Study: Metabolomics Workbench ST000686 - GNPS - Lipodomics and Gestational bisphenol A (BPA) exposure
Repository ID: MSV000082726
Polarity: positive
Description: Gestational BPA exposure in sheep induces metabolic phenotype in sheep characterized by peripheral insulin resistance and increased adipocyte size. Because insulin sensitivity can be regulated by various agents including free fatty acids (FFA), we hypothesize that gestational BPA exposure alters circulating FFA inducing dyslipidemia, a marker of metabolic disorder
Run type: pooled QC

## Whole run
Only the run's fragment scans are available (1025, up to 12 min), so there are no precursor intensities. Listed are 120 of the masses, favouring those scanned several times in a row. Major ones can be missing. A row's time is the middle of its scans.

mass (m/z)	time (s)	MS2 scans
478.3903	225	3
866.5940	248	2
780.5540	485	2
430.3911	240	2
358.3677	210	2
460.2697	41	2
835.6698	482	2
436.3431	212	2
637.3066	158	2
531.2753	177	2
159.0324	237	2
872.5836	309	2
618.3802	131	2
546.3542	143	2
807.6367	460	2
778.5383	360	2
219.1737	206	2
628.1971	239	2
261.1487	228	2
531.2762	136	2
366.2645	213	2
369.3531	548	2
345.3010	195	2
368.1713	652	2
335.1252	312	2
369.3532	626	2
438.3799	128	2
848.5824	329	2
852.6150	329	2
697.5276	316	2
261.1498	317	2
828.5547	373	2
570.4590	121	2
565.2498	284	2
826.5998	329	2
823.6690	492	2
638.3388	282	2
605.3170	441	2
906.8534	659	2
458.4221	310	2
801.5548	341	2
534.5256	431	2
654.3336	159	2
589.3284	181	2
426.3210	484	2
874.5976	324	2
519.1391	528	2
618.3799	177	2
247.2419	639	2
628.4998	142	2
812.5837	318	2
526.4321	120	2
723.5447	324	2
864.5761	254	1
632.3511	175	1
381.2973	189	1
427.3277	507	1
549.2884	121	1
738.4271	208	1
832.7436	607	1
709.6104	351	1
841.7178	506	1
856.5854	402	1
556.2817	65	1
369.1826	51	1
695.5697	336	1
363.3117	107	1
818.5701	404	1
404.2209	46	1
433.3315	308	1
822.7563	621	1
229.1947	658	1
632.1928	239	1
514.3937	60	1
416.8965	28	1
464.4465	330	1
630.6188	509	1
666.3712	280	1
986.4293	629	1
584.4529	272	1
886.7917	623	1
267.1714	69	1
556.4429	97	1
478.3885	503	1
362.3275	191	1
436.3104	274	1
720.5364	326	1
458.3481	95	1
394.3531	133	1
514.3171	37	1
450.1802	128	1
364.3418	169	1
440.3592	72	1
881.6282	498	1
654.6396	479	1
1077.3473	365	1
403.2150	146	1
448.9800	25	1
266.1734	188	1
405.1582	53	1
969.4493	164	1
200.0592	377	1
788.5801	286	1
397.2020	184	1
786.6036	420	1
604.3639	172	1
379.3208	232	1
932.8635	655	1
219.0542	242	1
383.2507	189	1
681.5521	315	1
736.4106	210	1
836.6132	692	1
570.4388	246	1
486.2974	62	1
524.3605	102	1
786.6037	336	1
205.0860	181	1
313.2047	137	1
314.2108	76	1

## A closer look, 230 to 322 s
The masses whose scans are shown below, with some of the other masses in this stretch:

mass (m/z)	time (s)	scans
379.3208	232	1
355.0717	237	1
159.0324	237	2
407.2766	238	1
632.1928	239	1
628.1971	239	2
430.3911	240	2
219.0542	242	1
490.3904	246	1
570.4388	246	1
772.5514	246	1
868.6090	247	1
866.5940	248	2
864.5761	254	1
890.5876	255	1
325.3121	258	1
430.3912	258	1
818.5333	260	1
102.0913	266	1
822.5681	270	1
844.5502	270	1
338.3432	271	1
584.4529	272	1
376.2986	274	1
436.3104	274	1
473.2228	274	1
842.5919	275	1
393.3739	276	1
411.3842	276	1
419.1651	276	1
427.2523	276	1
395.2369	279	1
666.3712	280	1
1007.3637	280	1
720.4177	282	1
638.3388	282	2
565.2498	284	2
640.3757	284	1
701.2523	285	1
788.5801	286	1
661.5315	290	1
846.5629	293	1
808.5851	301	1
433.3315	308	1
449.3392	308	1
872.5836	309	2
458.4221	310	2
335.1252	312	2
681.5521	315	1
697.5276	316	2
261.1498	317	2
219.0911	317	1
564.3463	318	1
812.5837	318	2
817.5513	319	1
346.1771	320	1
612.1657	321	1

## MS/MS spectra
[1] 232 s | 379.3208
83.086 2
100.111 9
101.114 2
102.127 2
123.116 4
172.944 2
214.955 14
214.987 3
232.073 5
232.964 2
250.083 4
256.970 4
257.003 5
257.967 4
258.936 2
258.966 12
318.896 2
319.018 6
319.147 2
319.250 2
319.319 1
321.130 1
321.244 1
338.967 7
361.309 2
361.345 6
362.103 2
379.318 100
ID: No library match. No formula scored well. Precursor loses H2O to 361.309. By mass alone: 102.127 C6H16N+, 100.111 C6H14N+, 83.086 C6H11+.

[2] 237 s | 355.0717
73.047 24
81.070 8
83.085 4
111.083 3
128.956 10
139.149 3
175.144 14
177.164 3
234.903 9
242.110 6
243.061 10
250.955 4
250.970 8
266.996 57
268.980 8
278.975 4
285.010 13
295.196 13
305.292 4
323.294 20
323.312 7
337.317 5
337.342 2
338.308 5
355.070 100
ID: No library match. No formula scored well. By mass alone: 139.149 C10H19+, 83.085 C6H11+, 81.070 C6H9+.

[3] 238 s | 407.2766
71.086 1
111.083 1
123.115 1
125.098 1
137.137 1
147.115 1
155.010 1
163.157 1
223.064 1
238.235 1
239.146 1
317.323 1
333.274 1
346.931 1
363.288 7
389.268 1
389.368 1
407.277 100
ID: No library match. Formula candidates: C24H39O5+ 0.58. Under C24H39O5+: peaks explained: 389.268 C24H37O4+, 363.288 C23H39O3+, 123.115 C9H15+, 71.086 C5H11+.

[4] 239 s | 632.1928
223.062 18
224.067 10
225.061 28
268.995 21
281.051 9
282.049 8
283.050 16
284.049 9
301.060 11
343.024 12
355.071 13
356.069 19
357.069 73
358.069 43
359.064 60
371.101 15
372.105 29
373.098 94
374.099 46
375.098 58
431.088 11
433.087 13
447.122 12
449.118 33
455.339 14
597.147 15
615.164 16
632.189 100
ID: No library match. Formula candidates: C25H34N3O16+ 0.08. Precursor loses NH3 to 615.164.

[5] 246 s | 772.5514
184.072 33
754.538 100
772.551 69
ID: Tentatively the lipid PC 34:3;O (C42H78NO9P, [M+H]+). This ion alone may not settle the call.
Fragment ions:
- 184.072 = C5H15NO4P+
- 754.538 = C42H77NO8P+ (H2O lost)
- 772.551 = precursor

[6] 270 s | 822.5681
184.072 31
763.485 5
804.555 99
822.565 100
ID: Likely the lipid PC 38:6;O (C46H80NO9P, [M+H]+).
Fragment ions:
- 184.072 = C5H15NO4P+
- 763.485 = C43H72O9P+ (C3H9N lost)
- 804.555 = C46H79NO8P+ (H2O lost)
- 822.565 = precursor

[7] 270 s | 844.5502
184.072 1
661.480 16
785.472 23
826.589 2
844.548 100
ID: Comes out with scan 6, and the two masses fit one molecule, C46H80NO9P, as [M+H]+ there and [M+Na]+ here. Likely the lipid PC 38:6;O (C46H80NO9P, [M+Na]+).
Fragment ions:
- 785.472 = C43H71NaO9P+ (C3H9N lost)
- 844.548 = precursor

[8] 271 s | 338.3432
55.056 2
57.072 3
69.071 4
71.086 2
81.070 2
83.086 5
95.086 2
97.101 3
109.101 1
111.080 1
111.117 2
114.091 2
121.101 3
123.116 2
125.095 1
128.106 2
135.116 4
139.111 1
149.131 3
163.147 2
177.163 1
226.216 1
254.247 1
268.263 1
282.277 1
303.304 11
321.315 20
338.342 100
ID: FA 22:1 amide, C22H43NO, [M+H]+ (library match). The chain is known only by its carbons and double bonds.
Fragment ions:
- 69.071 = C5H9+
- 71.086 = C5H11+
- 81.070 = C6H9+
- 83.086 = C6H11+
- 95.086 = C7H11+
- 97.101 = C7H13+
- 109.101 = C8H13+
- 111.080 = C7H11O+
- 111.117 = C8H15+
- 114.091 = C6H12NO+
- 121.101 = C9H13+
- 123.116 = C9H15+
- 125.095 = C8H13O+
- 128.106 = C7H14NO+
- 135.116 = C10H15+
- 139.111 = C9H15O+
- 149.131 = C11H17+
- 163.147 = C12H19+
- 177.163 = C13H21+
- 226.216 = C14H28NO+
- 254.247 = C16H32NO+ (C6H12 lost)
- 303.304 = C22H39+ (H2O + NH3 lost)
- 321.315 = C22H41O+ (NH3 lost)
- 338.342 = precursor

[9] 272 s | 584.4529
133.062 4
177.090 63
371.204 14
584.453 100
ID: C33H62NO7+; most likely C33H58O7 as [M+NH4]+. No structure assigned.
Structure candidates for C33H58O7 [M+NH4]+, most likely first:
- CCCCCCCCCCCCCCOCCOCCOCCOCCOCCOC(=O)c1ccc(CC)cc1 (in silico), p=0.07
- CCCCCCCCCCCCCCOCCOCCOCCOCCOCCOC(=O)c1cc(C)cc(C)c1 (in silico), p=0.03
- other, p=0.90
Fragment ions:
- 177.090 = C11H13O2+
- 371.204 = C19H31O7+
- 584.453 = precursor

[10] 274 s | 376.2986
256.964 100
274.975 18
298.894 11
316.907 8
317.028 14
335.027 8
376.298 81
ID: Appears at about the same time as scan 8, and together they fit one molecule, C22H43NO, as [M+H]+ there and [M+K]+ here. So this ion is probably C22H43KNO+.

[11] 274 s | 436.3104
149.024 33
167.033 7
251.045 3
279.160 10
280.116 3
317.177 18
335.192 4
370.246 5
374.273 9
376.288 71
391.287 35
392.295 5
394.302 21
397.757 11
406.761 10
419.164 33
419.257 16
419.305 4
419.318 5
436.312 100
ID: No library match. No formula scored well. Precursor loses CH3NO to 391.287, C2H4O2 to 376.288.

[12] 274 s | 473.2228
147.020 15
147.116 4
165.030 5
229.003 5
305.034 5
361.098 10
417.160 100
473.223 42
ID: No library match. Formula candidates: C23H39O6P2+ 0.22. Precursor loses C4H8 to 417.160.

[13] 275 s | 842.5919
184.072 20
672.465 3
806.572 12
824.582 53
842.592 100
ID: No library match. No formula scored well. Precursor loses H2O to 824.582, 2 H2O to 806.572.

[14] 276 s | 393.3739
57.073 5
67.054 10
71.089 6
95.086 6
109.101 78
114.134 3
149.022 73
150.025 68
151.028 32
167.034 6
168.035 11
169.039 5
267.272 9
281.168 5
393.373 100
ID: Ion formula C26H49O2+; adduct and structure open. This ion alone may not settle the call.

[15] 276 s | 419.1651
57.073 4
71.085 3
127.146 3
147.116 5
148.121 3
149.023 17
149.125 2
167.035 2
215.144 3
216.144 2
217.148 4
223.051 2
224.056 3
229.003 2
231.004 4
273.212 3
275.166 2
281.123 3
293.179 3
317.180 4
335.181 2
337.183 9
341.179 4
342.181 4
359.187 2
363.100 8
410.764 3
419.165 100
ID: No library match. No formula scored well. Precursor loses C4H8 to 363.100. By mass alone: 71.085 C5H11+.

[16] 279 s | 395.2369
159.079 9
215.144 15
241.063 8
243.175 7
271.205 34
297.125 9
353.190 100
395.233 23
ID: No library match. Formula candidates: C29H31O+ 0.48; C21H35N2O3S+ 0.22. Precursor loses C3H6 to 353.190.

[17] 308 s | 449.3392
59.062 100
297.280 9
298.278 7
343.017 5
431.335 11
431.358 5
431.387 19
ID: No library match. Formula candidates: C26H45N2O4+ 0.19. By mass alone: 59.062 C2H7N2+.

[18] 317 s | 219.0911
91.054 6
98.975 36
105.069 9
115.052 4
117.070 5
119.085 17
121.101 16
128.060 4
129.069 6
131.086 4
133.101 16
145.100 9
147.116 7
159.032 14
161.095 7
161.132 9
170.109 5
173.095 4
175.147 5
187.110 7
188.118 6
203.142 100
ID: Reads as metal adduct ion. This scan alone may not settle the call.

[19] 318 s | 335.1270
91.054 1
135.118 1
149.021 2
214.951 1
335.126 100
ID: Tentatively Benzyl butyl phthalate, CCCCOC(=O)c1ccccc1C(=O)OCc1ccccc1 or a related isomer (C19H20O4, [M+Na]+).
Fragment ions:
- 91.054 = C7H7+
- 149.021 = C6H6NaO3+
- 335.126 = precursor

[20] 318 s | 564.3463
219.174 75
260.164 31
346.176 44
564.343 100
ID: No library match. Formula candidates: C31H51NO6P+ 0.41.

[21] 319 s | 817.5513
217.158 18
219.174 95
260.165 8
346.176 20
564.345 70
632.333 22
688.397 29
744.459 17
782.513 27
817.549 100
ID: C48H73N4O7+; most likely C48H69N3O7 as [M+NH4]+. No structure assigned. Class: Benzene and substituted derivatives.
Structure candidates for C48H69N3O7 [M+NH4]+, most likely first:
- CC(C)(C)c1cc(Cn2c(=O)n(Cc3cc(C(C)(C)C)c(O)c(C(C)(C)C)c3)c(=O)n(C(O)c3cc(C(C)(C)C)c(O)c(C(C)(C)C)c3)c2=O)cc(C(C)(C)C)c1O (in silico), p=0.12
- CC(C)(C)c1cc(Cn2c(=O)n(Cc3cc(C(C)(C)C)c(O)c(C(C)(C)C)c3)c(=O)n(Cc3cc(C(C)(C)C)c(O)c(C(C)(C)CO)c3)c2=O)cc(C(C)(C)C)c1O (in silico), p=0.04
- other, p=0.84
Fragment ions:
- 217.158 = C15H21O+
- 219.174 = C15H23O+
- 260.165 = C16H22NO2+
- 346.176 = C18H24N3O4+
- 564.345 = C33H46N3O5+
- 632.333 = C36H46N3O7+
- 688.397 = C40H54N3O7+
- 744.459 = C44H62N3O7+ (C4H11N lost)
- 782.513 = C48H68N3O6+ (H2O + NH3 lost)
- 817.549 = precursor

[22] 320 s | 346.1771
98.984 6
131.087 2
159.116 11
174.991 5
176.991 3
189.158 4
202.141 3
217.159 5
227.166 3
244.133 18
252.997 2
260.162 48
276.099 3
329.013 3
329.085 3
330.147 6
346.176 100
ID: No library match. Formula candidates: C18H24N3O4+ 0.33.

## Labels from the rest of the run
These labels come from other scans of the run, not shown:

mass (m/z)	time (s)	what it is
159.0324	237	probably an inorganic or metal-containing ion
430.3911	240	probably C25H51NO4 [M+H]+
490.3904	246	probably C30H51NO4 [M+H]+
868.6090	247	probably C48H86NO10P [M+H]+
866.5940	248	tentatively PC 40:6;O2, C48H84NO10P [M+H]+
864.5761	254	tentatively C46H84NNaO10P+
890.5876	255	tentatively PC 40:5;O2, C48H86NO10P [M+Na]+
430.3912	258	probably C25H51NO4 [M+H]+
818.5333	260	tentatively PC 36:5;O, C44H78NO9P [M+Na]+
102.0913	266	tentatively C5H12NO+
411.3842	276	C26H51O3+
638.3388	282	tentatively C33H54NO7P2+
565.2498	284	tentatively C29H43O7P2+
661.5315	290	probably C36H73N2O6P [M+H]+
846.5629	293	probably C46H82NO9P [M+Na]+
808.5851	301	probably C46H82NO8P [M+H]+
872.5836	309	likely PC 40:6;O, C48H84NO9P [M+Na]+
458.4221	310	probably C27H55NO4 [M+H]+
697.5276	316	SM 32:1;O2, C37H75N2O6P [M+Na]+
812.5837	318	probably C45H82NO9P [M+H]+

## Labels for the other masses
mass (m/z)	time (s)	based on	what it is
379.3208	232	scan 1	unlabelled
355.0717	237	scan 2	unlabelled
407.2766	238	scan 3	unlabelled
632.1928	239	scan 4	unlabelled
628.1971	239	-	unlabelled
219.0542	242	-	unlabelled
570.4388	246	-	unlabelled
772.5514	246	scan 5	tentatively PC 34:3;O, C42H78NO9P [M+H]+
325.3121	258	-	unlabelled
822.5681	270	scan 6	likely PC 38:6;O, C46H80NO9P [M+H]+
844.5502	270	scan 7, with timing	probably [M+Na]+ of the molecule that gives 822.5681 (likely PC 38:6;O)
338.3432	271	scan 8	putatively FA 22:1 amide, C22H43NO [M+H]+, usually a lab contaminant
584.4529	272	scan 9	probably C33H58O7 [M+NH4]+
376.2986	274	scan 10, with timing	probably [M+K]+ of the molecule that gives 338.3432 (putatively FA 22:1 amide), usually a lab contaminant
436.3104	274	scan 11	unlabelled
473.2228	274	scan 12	unlabelled
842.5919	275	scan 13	unlabelled
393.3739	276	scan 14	probably C26H49O2+
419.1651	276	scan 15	unlabelled
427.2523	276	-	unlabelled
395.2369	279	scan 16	unlabelled
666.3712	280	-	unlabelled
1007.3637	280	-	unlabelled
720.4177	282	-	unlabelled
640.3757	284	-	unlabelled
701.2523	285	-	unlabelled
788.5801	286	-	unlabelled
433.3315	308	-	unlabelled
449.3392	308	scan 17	unlabelled
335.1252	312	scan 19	tentatively Benzyl butyl phthalate or an isomer, C19H20O4 [M+Na]+, usually a lab contaminant
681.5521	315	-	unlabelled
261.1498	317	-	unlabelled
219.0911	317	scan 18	probably a metal adduct ion
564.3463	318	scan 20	unlabelled
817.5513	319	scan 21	probably C48H69N3O7 [M+NH4]+
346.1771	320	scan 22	unlabelled
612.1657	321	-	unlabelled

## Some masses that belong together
- At 270 s, 2 masses probably come from one molecule, likely PC 38:6;O (C46H80NO9P): 822.5681 [M+H]+ and 844.5502 [M+Na]+.
- At 271 s, 2 masses probably come from one molecule, putatively FA 22:1 amide (C22H43NO), usually a lab contaminant: 338.3432 [M+H]+ and 376.2986 [M+K]+.